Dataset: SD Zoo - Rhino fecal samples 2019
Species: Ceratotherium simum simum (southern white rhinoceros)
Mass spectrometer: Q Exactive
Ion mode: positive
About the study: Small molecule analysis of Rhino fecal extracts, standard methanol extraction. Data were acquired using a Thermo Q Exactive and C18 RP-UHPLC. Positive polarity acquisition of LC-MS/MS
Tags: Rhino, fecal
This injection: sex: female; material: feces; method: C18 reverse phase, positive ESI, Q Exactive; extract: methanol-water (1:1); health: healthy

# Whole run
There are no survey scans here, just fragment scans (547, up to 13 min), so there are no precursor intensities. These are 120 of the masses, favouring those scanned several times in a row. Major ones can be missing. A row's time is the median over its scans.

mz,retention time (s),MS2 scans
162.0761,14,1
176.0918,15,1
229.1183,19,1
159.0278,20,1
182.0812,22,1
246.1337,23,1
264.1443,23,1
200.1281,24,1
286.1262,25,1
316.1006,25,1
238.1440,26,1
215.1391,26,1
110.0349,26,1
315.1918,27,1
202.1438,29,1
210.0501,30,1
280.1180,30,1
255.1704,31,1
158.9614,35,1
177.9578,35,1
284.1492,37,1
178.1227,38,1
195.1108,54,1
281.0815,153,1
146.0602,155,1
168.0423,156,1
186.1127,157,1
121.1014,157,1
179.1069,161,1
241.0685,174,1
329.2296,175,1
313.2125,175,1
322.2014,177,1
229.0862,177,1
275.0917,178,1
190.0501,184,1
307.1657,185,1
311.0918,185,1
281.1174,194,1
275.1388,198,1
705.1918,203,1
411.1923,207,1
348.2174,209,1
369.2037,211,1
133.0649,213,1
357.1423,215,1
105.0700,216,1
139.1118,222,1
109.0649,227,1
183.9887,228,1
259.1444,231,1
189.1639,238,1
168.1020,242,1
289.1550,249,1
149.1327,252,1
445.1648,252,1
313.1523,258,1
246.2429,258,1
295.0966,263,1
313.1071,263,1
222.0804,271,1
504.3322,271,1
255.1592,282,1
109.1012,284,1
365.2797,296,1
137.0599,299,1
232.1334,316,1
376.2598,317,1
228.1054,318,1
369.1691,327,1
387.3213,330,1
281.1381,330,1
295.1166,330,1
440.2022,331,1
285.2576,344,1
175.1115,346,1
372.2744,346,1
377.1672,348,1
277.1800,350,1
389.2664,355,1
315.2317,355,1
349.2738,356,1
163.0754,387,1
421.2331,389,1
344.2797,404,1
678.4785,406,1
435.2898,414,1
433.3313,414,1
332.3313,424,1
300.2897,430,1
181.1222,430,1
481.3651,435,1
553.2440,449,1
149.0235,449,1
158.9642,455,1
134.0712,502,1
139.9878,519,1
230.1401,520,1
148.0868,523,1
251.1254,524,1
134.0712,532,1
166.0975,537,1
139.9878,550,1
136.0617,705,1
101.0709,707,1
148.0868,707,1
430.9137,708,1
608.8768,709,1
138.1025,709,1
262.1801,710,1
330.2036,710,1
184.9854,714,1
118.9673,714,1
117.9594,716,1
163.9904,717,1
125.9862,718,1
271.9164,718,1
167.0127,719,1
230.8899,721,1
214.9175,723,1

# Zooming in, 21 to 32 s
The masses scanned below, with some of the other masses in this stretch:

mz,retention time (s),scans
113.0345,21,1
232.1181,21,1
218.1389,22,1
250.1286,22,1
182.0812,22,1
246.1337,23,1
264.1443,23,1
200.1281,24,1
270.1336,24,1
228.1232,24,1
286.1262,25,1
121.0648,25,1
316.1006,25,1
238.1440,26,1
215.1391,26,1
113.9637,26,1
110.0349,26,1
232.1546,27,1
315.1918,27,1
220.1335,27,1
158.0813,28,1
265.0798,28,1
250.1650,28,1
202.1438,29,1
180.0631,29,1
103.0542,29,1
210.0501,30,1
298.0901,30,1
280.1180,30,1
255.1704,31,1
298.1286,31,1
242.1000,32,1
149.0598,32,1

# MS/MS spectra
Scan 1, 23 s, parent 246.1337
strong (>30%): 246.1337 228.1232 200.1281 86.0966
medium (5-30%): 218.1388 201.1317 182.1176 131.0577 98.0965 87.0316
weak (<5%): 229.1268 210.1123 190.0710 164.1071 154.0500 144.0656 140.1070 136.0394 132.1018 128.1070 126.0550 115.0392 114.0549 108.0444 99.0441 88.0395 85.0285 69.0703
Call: Ion formula C11H20NO5+; adduct and structure open. Likely class: Carboxylic acids and derivatives.

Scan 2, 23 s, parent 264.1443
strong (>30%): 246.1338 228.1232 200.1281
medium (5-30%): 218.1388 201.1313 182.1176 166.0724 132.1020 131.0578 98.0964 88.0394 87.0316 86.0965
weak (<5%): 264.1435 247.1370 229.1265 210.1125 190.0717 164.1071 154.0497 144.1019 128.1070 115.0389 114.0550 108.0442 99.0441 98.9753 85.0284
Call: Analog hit: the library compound | CC(C)CC(NC(C=O)C(O)C(O)C(O)CO)C(=O)O | [M+H]+ | delta -30.0106 | -CH2O. Ion C11H22NO6+, neutral C11H21NO6. The scaffold is a hypothesis.

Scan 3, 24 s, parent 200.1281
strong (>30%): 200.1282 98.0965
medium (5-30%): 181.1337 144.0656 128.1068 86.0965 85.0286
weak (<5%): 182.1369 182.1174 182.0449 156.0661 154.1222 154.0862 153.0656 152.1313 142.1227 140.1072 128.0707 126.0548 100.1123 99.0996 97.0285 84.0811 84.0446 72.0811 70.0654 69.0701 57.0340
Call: Fragment formulas: 128.1068 C7H14NO+, 98.0965 C6H12N+, 86.0965 C5H12N+, 85.0286 C4H5O2+. Ion formula C10H18NO3+; adduct and structure open.

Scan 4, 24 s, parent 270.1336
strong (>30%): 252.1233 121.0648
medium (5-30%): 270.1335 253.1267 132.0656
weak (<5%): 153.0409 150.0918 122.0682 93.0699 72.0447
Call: Assigned product ions: 252.1233 C13H18NO4+, 132.0656 C5H10NO3+, 121.0648 C8H9O+. C13H20NO5+; most likely C13H19NO5 as [M+H]+. No structure assigned.

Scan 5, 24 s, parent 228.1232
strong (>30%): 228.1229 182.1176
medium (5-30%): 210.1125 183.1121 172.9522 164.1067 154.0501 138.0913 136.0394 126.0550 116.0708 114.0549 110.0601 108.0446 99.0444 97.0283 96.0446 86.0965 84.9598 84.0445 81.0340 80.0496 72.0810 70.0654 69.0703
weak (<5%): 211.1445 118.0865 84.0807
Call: Comes out with scan 2, and the two masses fit one molecule, C11H21NO6, as [M+H]+ there and [M+H-2H2O]+ here. That would make the ion C11H18NO4+.

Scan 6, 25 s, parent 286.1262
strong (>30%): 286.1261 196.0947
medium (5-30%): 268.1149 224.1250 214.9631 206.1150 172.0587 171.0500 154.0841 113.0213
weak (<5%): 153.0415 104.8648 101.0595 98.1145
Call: Comes out with scan 2, and together they fit one molecule, C11H21NO6, as [M+H]+ there and [M+Na]+ here. The ion is then C11H21NNaO6+.

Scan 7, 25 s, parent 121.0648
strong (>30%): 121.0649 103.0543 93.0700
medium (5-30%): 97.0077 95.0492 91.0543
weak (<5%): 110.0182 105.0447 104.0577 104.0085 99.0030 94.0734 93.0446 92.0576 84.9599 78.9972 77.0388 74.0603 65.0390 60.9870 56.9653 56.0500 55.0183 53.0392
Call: Ion formula C8H9O+; adduct and structure open.

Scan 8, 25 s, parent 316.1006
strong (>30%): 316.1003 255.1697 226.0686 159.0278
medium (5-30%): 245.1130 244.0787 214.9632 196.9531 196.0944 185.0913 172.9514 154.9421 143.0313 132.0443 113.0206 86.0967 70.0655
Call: Precursor loses C8H13NO5 to 113.0206. Tentative composition C11H19NNaO8+.

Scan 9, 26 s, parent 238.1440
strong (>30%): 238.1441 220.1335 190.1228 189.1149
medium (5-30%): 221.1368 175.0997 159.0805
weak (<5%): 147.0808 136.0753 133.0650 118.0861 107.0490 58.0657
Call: C13H20NO3+; most likely C13H19NO3 as [M+H]+. No structure assigned.

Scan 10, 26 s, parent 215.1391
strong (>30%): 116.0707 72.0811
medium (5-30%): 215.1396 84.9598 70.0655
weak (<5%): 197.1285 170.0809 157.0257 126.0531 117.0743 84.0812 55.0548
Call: Assigned ions: 170.0809 C8H12NO3+, 116.0707 C5H10NO2+, 84.0812 C5H10N+, 72.0811 C4H10N+, 70.0655 C4H8N+, 55.0548 C4H7+. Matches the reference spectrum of Valylproline. Formula C10H18N2O3, ion [M+H]+, structure CC(C)C(N)C(=O)N1CCCC1C(=O)O. No standard was run, so an isomer is possible. (Organic acids and derivatives > Carboxylic acids and derivatives)

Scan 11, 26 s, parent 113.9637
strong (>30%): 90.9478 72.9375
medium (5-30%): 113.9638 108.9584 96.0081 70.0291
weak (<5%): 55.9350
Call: Reads as iron adduct ion (FeC2H4NO+).

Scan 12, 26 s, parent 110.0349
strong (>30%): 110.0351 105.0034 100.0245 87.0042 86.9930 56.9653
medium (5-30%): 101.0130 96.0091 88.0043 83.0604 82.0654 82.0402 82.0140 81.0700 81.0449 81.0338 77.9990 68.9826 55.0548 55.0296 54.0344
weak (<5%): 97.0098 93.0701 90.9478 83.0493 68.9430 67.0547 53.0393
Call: Precursor loses CO to 82.0402. Ion formula C4H4N3O+; adduct and structure open. May be an in-source fragment. Much of the strong signal is not assigned to this ion.

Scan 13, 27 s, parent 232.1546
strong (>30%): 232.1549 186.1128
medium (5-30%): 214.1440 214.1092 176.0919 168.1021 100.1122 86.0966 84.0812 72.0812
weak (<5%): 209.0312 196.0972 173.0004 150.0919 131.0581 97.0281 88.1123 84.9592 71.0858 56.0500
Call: Ion formula C11H22NO4+; adduct and structure open.

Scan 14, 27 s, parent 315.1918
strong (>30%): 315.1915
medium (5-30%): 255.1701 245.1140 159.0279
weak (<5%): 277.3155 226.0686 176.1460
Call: Precursor loses C2H4O2 to 255.1701. Tentative composition C15H27N2O5+. May be an in-source fragment.

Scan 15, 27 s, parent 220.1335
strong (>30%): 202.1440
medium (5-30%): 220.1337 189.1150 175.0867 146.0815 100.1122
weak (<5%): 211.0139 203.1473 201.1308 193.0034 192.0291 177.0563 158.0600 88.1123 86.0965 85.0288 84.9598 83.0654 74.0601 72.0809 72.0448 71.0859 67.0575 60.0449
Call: Tentative composition C13H18NO2+. This scan alone may not settle the call. Much of the strong signal is not assigned to this ion.

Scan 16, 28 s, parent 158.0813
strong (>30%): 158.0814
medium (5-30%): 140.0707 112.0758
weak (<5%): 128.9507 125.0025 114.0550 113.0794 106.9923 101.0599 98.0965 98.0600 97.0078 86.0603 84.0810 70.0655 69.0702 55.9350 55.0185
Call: Fragments: 140.0707 C7H10NO2+, 114.0550 C5H8NO2+, 112.0758 C6H10NO+, 84.0810 C5H10N+. C7H12NO3+; most likely C7H11NO3 as [M+H]+. No structure assigned.

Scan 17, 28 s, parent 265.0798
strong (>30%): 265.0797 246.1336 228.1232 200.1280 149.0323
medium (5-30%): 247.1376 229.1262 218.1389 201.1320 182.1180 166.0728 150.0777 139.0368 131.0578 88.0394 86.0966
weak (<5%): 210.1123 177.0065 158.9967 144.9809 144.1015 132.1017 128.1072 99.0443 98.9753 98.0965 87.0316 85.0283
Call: Likely Thymidine, Cc1cn(C2CC(O)C(CO)O2)c(=O)[nH]c1=O (C10H14N2O5, [M+Na]+).

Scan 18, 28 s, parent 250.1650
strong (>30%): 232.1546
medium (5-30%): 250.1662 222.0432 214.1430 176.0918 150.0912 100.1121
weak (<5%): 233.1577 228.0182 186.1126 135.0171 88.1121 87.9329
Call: C11H24NO5+; most likely C11H23NO5 as [M+H]+. No structure assigned. Likely class: Organooxygen compounds.
Chance of each structure for C11H23NO5 [M+H]+:
  3,4,5,6-tetrahydroxy-2-(pentylamino)hexanal, CCCCCNC(C=O)C(O)C(O)C(O)CO (0.09)
  CC(C)CCNCC1OC(O)(CO)C(O)C1O (0.04)
  CC(C)CCNC(C=O)C(O)C(O)C(O)CO (in silico) (0.03)
  other (0.84)

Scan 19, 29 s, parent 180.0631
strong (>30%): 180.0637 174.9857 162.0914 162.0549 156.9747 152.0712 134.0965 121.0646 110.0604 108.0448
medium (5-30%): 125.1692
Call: Comes out with scan 16, and together they fit one molecule, C7H11NO3, as [M+H]+ there and [M+Na]+ here. So this ion is probably C7H11NNaO3+.

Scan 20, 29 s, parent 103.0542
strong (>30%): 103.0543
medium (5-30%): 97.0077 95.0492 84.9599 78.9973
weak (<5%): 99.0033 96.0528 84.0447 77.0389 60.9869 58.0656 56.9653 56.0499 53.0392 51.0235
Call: Ion formula C8H7+; adduct and structure open. Another ion of the same compound would help confirm this.

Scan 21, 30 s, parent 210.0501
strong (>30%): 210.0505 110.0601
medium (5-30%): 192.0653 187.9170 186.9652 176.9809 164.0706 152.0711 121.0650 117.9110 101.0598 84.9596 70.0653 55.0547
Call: By mass alone: 110.0601 C6H8NO+, 55.0547 C4H7+.

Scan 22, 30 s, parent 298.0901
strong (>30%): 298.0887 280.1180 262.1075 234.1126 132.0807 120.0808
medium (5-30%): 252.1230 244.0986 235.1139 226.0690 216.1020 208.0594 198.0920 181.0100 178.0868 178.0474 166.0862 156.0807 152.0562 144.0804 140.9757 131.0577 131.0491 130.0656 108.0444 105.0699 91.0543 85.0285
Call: Ion formula C11H17NNaO7+; adduct and structure open. This scan alone may not settle the call. Much of the strong signal is not assigned to this ion.

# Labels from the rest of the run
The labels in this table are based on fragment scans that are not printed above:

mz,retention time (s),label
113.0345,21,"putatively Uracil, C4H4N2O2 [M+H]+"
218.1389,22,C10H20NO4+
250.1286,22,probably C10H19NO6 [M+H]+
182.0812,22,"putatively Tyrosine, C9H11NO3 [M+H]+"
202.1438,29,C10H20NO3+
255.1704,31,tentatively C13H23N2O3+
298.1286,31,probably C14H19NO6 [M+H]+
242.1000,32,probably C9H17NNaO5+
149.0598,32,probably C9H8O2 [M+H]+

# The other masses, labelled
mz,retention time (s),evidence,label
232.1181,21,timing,probably [M+H-H2O]+ of the molecule that gives 250.1286 (C10H19NO6)
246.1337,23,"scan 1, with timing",probably [M+H-H2O]+ of the molecule that gives 264.1443 (C11H21NO6)
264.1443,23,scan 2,probably C11H21NO6 [M+H]+
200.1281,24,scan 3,C10H18NO3+
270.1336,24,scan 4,probably C13H19NO5 [M+H]+
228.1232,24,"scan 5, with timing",probably [M+H-2H2O]+ of the molecule that gives 264.1443 (C11H21NO6)
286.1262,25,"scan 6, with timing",probably [M+Na]+ of the molecule that gives 264.1443 (C11H21NO6)
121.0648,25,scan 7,C8H9O+
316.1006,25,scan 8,tentatively C11H19NNaO8+
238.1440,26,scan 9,probably C13H19NO3 [M+H]+
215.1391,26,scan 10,"putatively Valylproline, C10H18N2O3 [M+H]+"
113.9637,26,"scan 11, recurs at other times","probably an iron adduct ion (perhaps background, or a peak's tail)"
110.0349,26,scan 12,probably C4H4N3O+ (the spectrum may be mixed)
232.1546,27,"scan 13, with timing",probably [M+H-H2O]+ of the molecule that gives 250.1650 (C11H23NO5)
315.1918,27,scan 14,tentatively C15H27N2O5+
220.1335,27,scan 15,tentatively C13H18NO2+ (the spectrum may be mixed)
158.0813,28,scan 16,probably C7H11NO3 [M+H]+
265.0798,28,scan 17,"likely Thymidine, C10H14N2O5 [M+Na]+"
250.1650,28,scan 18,probably C11H23NO5 [M+H]+
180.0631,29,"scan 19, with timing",probably [M+Na]+ of the molecule that gives 158.0813 (C7H11NO3)
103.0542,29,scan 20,probably C8H7+
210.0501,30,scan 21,unassigned
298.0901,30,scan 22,probably C11H17NNaO7+ (the spectrum may be mixed)
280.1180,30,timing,probably [M+H-H2O]+ of the molecule that gives 298.1286 (C14H19NO6)

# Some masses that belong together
- At 22 s, 2 masses probably come from one molecule, C10H19NO6: 250.1286 [M+H]+ and 232.1181 [M+H-H2O]+.
- At 23 s, 4 masses probably come from one molecule, C11H21NO6: 264.1443 [M+H]+, 286.1262 [M+Na]+, 246.1337 [M+H-H2O]+ and 228.1232 [M+H-2H2O]+.
- At 28 s, 2 masses probably come from one molecule, C7H11NO3: 158.0813 [M+H]+ and 180.0631 [M+Na]+.
- At 28 s, 2 masses probably come from one molecule, C11H23NO5: 250.1650 [M+H]+ and 232.1546 [M+H-H2O]+.
- At 31 s, 2 masses probably come from one molecule, C14H19NO6: 298.1286 [M+H]+ and 280.1180 [M+H-H2O]+.